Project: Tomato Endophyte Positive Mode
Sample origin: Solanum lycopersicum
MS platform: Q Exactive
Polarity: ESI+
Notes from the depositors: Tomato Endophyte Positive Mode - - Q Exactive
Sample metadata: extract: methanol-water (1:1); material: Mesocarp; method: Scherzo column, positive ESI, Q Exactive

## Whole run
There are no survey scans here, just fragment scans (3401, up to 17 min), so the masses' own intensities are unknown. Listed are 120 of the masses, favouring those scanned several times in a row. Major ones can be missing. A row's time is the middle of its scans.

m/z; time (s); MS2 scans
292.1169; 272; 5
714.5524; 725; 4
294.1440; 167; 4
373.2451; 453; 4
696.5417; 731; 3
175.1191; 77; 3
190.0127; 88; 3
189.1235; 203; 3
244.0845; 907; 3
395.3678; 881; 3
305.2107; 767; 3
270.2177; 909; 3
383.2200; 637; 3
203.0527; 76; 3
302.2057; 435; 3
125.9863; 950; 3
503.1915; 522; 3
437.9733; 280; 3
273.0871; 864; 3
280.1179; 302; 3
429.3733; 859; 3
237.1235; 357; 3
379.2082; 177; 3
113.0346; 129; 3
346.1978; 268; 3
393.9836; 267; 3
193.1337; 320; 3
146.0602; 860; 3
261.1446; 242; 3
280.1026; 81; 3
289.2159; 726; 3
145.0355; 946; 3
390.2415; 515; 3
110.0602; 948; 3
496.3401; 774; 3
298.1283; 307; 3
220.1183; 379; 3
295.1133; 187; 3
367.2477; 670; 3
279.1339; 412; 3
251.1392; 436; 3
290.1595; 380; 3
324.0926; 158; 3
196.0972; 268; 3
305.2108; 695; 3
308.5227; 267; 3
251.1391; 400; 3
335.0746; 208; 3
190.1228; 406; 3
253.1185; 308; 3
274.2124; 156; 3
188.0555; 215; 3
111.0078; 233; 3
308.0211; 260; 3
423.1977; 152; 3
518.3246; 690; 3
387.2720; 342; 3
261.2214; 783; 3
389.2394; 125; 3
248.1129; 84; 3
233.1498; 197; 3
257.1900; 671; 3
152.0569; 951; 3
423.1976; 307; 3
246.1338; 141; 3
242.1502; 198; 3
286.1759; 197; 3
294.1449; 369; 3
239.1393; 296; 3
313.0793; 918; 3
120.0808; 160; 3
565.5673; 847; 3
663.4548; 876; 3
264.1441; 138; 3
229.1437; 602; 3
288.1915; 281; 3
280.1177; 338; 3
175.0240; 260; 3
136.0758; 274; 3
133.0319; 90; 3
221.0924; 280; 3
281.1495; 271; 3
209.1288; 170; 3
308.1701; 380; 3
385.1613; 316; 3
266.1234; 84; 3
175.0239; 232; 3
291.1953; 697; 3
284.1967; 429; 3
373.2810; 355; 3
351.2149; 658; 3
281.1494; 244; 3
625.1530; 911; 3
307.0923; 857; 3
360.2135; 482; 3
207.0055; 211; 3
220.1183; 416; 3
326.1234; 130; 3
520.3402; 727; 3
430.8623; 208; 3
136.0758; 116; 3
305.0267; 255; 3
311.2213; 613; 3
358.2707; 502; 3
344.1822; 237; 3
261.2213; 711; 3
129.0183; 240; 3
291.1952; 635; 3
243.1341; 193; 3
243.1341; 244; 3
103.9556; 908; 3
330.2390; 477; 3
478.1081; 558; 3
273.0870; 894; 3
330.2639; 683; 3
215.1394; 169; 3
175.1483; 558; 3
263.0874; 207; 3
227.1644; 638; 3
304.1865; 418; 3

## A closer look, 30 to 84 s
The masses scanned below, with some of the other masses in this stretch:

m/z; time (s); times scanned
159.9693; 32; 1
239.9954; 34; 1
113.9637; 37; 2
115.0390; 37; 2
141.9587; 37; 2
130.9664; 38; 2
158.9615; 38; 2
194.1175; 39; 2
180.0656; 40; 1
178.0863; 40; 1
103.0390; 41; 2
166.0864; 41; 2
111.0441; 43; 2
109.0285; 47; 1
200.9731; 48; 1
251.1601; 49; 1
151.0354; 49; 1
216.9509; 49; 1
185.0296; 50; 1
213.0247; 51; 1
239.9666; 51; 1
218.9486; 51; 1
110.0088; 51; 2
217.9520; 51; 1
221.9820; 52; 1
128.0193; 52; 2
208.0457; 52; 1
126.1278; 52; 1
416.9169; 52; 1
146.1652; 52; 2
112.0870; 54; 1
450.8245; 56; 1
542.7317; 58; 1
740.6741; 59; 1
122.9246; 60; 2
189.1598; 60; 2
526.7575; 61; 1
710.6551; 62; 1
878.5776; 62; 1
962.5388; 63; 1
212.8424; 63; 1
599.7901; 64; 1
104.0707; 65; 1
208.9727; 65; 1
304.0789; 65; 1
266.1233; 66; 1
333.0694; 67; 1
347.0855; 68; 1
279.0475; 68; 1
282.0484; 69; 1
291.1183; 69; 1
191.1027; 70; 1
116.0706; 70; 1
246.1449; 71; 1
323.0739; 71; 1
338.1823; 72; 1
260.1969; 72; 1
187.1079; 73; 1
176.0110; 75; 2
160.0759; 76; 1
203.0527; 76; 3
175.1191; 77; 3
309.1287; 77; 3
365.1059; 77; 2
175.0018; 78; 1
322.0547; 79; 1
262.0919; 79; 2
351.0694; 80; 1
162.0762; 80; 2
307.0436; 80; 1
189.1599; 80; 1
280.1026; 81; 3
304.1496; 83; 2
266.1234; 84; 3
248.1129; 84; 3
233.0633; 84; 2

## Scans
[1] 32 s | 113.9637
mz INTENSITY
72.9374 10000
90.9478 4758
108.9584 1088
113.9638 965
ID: Probably not a sample metabolite as such: iron adduct ion, FeC2H4NO+.

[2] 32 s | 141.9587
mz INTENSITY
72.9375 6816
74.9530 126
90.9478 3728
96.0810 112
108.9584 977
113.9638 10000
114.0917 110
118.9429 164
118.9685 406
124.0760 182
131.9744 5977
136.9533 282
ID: Reads as inorganic or metal-containing ion.

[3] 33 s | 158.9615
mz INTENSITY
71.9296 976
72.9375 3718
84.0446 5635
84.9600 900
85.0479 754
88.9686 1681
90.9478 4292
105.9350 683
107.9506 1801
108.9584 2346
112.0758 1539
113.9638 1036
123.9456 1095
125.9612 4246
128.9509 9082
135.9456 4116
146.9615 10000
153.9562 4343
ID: Reads as salt cluster ion.

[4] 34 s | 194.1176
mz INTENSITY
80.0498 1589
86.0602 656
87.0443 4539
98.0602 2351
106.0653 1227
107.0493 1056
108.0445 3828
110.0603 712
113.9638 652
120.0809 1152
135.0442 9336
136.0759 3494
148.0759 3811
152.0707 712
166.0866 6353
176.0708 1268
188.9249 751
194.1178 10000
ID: Assigned product ions: 166.0866 C9H12NO2+, 148.0759 C9H10NO+, 136.0759 C8H10NO+, 135.0442 C8H7O2+, 108.0445 C6H6NO+, 87.0443 C4H7O2+. Likely formula C11H15NO2 ([M+H]+, ion C11H16NO2+).
Ranked candidates:
  isoproterenol, CC(C)NCC(O)c1ccc(O)c(O)c1 as [M+H-H2O]+: 0.05
  2-phenyl-2-(propylamino)acetic acid, CCCNC(C(=O)O)c1ccccc1 as [M+H]+: 0.05
  2-phenyl-2-(propan-2-ylamino)acetic acid, CC(C)NC(C(=O)O)c1ccccc1 as [M+H]+: 0.03
  not listed: 0.87

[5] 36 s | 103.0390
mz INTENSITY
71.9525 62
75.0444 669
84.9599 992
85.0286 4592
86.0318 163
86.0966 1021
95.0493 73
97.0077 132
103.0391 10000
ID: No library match. No formula scored well. Mass differences fit H2O to 85.0286, CO to 75.0444. Low-mass fragments fit 85.0286 C4H5O2+, 75.0444 C3H7O2+.

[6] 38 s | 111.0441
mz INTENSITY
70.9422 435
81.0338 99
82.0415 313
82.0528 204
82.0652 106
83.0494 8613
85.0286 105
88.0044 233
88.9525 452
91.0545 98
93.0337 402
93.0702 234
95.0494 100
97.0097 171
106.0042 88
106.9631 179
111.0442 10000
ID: Assigned product ions: 93.0337 C6H5O+, 83.0494 C5H7O+. Likely formula C6H6O2 ([M+H]+, ion C6H7O2+).
Ranked candidates for C6H6O2 [M+H]+:
  Hydroquinone, Oc1ccc(O)cc1: 0.09
  Resorcinol, Oc1cccc(O)c1: 0.06
  Catechol, Oc1ccccc1O: 0.06
  5-Methylfurfural, Cc1ccc(C=O)o1: 0.04
  not listed: 0.75

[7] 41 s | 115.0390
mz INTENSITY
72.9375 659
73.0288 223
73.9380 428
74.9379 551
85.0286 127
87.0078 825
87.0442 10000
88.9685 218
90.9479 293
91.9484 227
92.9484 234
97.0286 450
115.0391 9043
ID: Assigned ions: 97.0286 C5H5O2+, 87.0442 C4H7O2+, 87.0078 C3H3O3+. Likely formula C5H6O3 ([M+H]+, ion C5H7O3+).
Ranked candidates for C5H6O3 [M+H]+:
  2,3-dihydro-1,4-dioxepin-5-one, O=C1C=COCCO1: 0.10
  2H-pyran-4,5-diol, OC1=CCOC=C1O: 0.03
  not listed: 0.87

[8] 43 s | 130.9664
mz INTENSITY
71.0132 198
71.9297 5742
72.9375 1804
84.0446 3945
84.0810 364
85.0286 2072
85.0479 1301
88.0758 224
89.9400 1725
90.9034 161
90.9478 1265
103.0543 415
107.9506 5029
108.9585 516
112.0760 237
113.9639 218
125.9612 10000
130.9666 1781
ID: Reads as inorganic or metal-containing ion.

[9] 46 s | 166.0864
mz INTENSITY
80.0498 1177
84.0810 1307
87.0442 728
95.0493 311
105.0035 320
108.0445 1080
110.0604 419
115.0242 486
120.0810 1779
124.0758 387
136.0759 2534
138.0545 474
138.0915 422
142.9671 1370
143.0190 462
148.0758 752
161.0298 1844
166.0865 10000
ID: Fragment formulas: 148.0758 C9H10NO+, 136.0759 C8H10NO+, 120.0810 C8H10N+, 108.0445 C6H6NO+, 84.0810 C5H10N+, 80.0498 C5H6N+. Best ion formula, uncertain: C9H12NO2+.

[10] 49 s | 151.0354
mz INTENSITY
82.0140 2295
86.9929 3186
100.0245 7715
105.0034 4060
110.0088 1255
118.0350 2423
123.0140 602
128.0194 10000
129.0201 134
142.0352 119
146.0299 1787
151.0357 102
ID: Probably not a sample metabolite as such: magnesium adduct ion, MgC5H7N2O2+.

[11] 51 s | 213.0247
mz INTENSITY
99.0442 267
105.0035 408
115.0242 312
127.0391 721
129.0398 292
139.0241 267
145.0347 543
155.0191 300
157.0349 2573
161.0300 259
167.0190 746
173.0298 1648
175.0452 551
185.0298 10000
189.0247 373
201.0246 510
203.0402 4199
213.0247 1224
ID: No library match. No formula scored well. Mass differences fit CO to 185.0298.

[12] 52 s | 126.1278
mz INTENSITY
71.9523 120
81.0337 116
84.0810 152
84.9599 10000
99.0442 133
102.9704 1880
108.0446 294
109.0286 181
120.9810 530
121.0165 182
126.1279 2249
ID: Best ion formula, uncertain: C8H16N+. The call may need more than this one scan. Much of the strong signal is not assigned to this ion.

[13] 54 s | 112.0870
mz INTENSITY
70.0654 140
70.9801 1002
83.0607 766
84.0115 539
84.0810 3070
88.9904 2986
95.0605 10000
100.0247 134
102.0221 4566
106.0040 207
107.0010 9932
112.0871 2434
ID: Tentatively Histamine, NCCc1c[nH]cn1 (C5H9N3, [M+H]+).

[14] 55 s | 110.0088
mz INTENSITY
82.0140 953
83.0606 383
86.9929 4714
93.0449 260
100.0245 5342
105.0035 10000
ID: Probably not a sample metabolite as such: magnesium adduct ion, MgC3H4NO2+.

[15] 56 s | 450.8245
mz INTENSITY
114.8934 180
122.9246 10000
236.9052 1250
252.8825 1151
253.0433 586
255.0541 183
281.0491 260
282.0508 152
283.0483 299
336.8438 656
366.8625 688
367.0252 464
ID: Reads as inorganic or metal-containing ion.

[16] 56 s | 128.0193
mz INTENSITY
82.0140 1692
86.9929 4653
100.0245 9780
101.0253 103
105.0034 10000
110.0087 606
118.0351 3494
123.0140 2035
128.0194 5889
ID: Probably not a sample metabolite as such: magnesium adduct ion, MgC3H6NO3+.

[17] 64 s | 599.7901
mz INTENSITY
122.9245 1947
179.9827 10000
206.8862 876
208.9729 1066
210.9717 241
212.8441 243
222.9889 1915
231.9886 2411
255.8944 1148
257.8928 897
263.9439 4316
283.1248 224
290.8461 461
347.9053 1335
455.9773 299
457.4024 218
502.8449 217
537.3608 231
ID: Reads as inorganic or metal-containing ion.

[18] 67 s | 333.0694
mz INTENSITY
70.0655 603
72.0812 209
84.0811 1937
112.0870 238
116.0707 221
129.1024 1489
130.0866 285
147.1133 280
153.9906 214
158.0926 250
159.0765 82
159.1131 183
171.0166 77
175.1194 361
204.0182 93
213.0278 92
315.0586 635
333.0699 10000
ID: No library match. Candidate ion formulas, none certain: C11H17N4O4S2+, score 0.18. Mass differences fit H2O to 315.0586. Low-mass fragments fit 147.1133 C6H15N2O2+, 130.0866 C6H12NO2+, 129.1024 C6H13N2O+, 84.0811 C5H10N+, 70.0655 C4H8N+. Possible markers: 84.0811 (lysine or pipecolate immonium), 70.0655 (proline immonium).

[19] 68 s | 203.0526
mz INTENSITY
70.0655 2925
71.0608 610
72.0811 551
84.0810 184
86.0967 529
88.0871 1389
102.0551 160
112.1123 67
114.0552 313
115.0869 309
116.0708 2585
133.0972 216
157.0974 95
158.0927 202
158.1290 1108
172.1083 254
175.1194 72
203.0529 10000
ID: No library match. No formula scored well. Low-mass fragments fit 71.0608 C3H7N2+.

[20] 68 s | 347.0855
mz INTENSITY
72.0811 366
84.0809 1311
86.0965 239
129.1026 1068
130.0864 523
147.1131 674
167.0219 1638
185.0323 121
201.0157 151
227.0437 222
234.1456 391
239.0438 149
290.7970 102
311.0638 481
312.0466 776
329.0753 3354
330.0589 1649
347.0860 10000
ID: [M+K]+ of C11H20N2O8; a weak lead is NC(=O)CCC(NCC(=O)C(O)C(O)C(O)CO)C(=O)O or something close to it. Likely class: Carboxylic acids and derivatives. This ion alone may not settle the call.

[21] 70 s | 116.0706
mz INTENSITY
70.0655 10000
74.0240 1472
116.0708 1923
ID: Assigned ions: 74.0240 C2H4NO2+, 70.0655 C4H8N+. Ion formula C5H10NO2+; adduct and structure open. May be an in-source fragment.

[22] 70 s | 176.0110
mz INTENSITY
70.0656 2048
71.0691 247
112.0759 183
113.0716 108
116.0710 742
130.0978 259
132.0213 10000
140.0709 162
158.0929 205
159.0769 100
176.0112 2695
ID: Best ion formula, uncertain: C7H7KNO2+. This ion alone may not settle the call.

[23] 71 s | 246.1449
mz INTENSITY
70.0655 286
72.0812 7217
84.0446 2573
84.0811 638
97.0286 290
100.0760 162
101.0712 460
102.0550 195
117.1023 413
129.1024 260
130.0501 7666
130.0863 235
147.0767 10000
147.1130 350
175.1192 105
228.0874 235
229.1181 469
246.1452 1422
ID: Assigned ions: 229.1181 C10H17N2O4+, 147.0767 C5H11N2O3+, 130.0501 C5H8NO3+, 84.0811 C5H10N+, 84.0446 C4H6NO+, 72.0812 C4H10N+. [M+H]+ of C10H19N3O4; a weak lead is H-Val-Gln-OH, CC(C)C(N)C(=O)NC(CCC(N)=O)C(=O)O or something close to it. Likely class: Carboxylic acids and derivatives.

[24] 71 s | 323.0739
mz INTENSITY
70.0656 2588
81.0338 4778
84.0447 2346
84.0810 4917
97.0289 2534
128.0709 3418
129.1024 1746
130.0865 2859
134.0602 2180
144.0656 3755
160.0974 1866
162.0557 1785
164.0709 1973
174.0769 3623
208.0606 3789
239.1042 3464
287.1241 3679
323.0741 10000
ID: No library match. Candidate ion formulas, none certain: C11H19N2O5S2+, score 0.08. Low-mass fragments fit 144.0656 C6H10NO3+, 130.0865 C6H12NO2+, 128.0709 C6H10NO2+, 84.0810 C5H10N+, 81.0338 C5H5O+. Possible markers: 84.0810 (lysine or pipecolate immonium).

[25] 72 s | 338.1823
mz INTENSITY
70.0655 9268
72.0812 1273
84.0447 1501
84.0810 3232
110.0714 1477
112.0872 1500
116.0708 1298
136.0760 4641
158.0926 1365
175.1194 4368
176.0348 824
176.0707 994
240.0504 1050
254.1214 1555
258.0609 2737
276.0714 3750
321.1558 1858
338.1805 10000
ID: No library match. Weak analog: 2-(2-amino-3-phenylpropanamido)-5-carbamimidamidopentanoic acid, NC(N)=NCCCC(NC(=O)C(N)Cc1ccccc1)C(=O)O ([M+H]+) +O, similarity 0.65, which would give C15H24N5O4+. Candidate ion formulas, none certain: C15H24N5O4+, score 0.83. The first would be C15H23N5O4 as [M+H]+. Under C15H24N5O4+: peaks explained: 321.1558 C15H21N4O4+, 175.1194 C6H15N4O2+, 136.0760 C8H10NO+, 84.0810 C5H10N+, 84.0447 C4H6NO+, 70.0655 C4H8N+. Mass differences fit NH3 to 321.1558.

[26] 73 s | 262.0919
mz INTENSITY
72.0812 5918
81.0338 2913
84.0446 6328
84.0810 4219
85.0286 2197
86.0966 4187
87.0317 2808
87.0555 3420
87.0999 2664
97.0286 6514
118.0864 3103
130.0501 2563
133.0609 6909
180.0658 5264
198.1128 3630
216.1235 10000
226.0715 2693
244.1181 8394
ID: Peaks explained: 180.0658 C9H10NO3+, 97.0286 C5H5O2+, 86.0966 C5H12N+, 84.0810 C5H10N+, 84.0446 C4H6NO+, 72.0812 C4H10N+. Ion formula C10H16NO7+; adduct and structure open.

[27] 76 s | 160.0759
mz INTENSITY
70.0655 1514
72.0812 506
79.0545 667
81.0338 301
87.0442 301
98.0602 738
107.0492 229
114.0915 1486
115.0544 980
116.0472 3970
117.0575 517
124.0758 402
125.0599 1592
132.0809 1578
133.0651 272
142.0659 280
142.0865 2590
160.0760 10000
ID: Assigned product ions: 132.0809 C9H10N+, 115.0544 C9H7+, 81.0338 C5H5O+, 79.0545 C6H7+. Ion formula C10H10NO+; adduct and structure open.

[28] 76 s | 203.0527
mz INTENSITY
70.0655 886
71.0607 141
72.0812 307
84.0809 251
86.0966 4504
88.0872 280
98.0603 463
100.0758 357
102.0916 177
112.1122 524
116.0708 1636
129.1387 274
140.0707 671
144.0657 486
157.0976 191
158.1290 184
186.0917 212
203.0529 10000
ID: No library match. No formula scored well. Low-mass fragments fit 98.0603 C5H8NO+.

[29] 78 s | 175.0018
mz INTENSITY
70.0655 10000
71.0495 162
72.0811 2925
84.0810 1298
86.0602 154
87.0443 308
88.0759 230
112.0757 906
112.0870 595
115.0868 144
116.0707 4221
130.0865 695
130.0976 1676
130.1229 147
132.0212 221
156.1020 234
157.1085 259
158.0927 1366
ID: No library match. No formula scored well.

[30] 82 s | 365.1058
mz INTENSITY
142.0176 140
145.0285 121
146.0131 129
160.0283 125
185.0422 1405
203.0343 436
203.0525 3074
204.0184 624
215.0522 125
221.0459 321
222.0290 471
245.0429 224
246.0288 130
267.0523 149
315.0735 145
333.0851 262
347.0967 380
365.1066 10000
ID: Fragment formulas: 347.0967 C12H20NaO10+, 203.0525 C6H12NaO6+, 185.0422 C6H10NaO5+. Likely formula C12H22O11 ([M+Na]+, ion C12H22NaO11+).

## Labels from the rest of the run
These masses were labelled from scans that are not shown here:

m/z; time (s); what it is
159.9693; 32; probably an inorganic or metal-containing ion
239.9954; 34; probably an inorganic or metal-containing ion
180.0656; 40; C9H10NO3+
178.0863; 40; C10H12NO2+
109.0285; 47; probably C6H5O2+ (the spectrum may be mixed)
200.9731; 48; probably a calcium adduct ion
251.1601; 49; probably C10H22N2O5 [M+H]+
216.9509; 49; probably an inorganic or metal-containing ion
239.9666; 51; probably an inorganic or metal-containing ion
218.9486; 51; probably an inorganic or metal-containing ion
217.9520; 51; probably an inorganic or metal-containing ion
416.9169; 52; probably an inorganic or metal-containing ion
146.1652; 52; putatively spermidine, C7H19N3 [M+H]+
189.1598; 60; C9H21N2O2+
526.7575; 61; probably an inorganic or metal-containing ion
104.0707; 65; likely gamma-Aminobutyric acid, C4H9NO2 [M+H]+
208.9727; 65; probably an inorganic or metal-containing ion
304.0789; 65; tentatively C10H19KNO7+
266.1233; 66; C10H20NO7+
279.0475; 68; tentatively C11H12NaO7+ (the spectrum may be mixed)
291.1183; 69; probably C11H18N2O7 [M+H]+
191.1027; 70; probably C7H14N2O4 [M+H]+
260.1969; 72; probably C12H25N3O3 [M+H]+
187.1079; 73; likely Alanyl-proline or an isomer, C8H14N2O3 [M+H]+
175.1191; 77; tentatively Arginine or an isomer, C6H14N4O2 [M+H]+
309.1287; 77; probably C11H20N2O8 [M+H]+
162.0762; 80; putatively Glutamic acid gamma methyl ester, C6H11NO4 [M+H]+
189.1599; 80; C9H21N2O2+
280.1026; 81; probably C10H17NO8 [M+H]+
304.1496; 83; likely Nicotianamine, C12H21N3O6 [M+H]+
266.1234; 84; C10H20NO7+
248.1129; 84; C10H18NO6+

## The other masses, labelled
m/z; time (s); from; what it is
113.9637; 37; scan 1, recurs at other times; probably an iron adduct ion (perhaps background, or a peak's tail)
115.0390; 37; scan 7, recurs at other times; probably C5H6O3 [M+H]+ (perhaps background, or a peak's tail)
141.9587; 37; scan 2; probably an inorganic or metal-containing ion
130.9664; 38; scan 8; probably an inorganic or metal-containing ion
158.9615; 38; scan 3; probably a salt cluster ion
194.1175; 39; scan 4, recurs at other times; probably C11H15NO2 [M+H]+ (perhaps background, or a peak's tail)
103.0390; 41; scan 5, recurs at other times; no label (perhaps background, or a peak's tail)
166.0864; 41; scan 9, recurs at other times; tentatively C9H12NO2+ (perhaps background, or a peak's tail)
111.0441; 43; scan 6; probably C6H6O2 [M+H]+
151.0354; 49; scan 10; probably a magnesium adduct ion
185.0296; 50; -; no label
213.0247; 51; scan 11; no label
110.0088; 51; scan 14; probably a magnesium adduct ion
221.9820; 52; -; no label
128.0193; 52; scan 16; probably a magnesium adduct ion
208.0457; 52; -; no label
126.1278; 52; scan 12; tentatively C8H16N+ (the spectrum may be mixed)
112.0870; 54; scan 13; tentatively Histamine, C5H9N3 [M+H]+
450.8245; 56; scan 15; probably an inorganic or metal-containing ion
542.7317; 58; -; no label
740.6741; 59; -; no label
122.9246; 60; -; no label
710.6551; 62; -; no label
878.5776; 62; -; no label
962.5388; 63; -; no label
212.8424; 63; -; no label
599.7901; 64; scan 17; probably an inorganic or metal-containing ion
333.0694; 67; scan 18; no label
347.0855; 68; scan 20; tentatively NC(=O)CCC(NCC(=O)C(O)C(O)C(O)CO)C(=O)O or an isomer, C11H20N2O8 [M+K]+
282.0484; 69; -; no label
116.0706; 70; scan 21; C5H10NO2+
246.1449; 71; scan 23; tentatively H-Val-Gln-OH or an isomer, C10H19N3O4 [M+H]+
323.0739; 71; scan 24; no label
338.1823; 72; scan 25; no label
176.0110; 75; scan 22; tentatively C7H7KNO2+
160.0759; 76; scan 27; probably C10H10NO+
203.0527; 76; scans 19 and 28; no label
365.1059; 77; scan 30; probably C12H22O11 [M+Na]+
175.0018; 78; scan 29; no label
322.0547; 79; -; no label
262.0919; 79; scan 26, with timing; probably [M+H-H2O]+ of the molecule that gives 280.1026 (C10H17NO8)
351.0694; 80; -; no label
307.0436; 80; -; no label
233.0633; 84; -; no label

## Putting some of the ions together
- At 81 s, 2 masses probably come from one molecule, C10H17NO8: 280.1026 [M+H]+ and 262.0919 [M+H-H2O]+.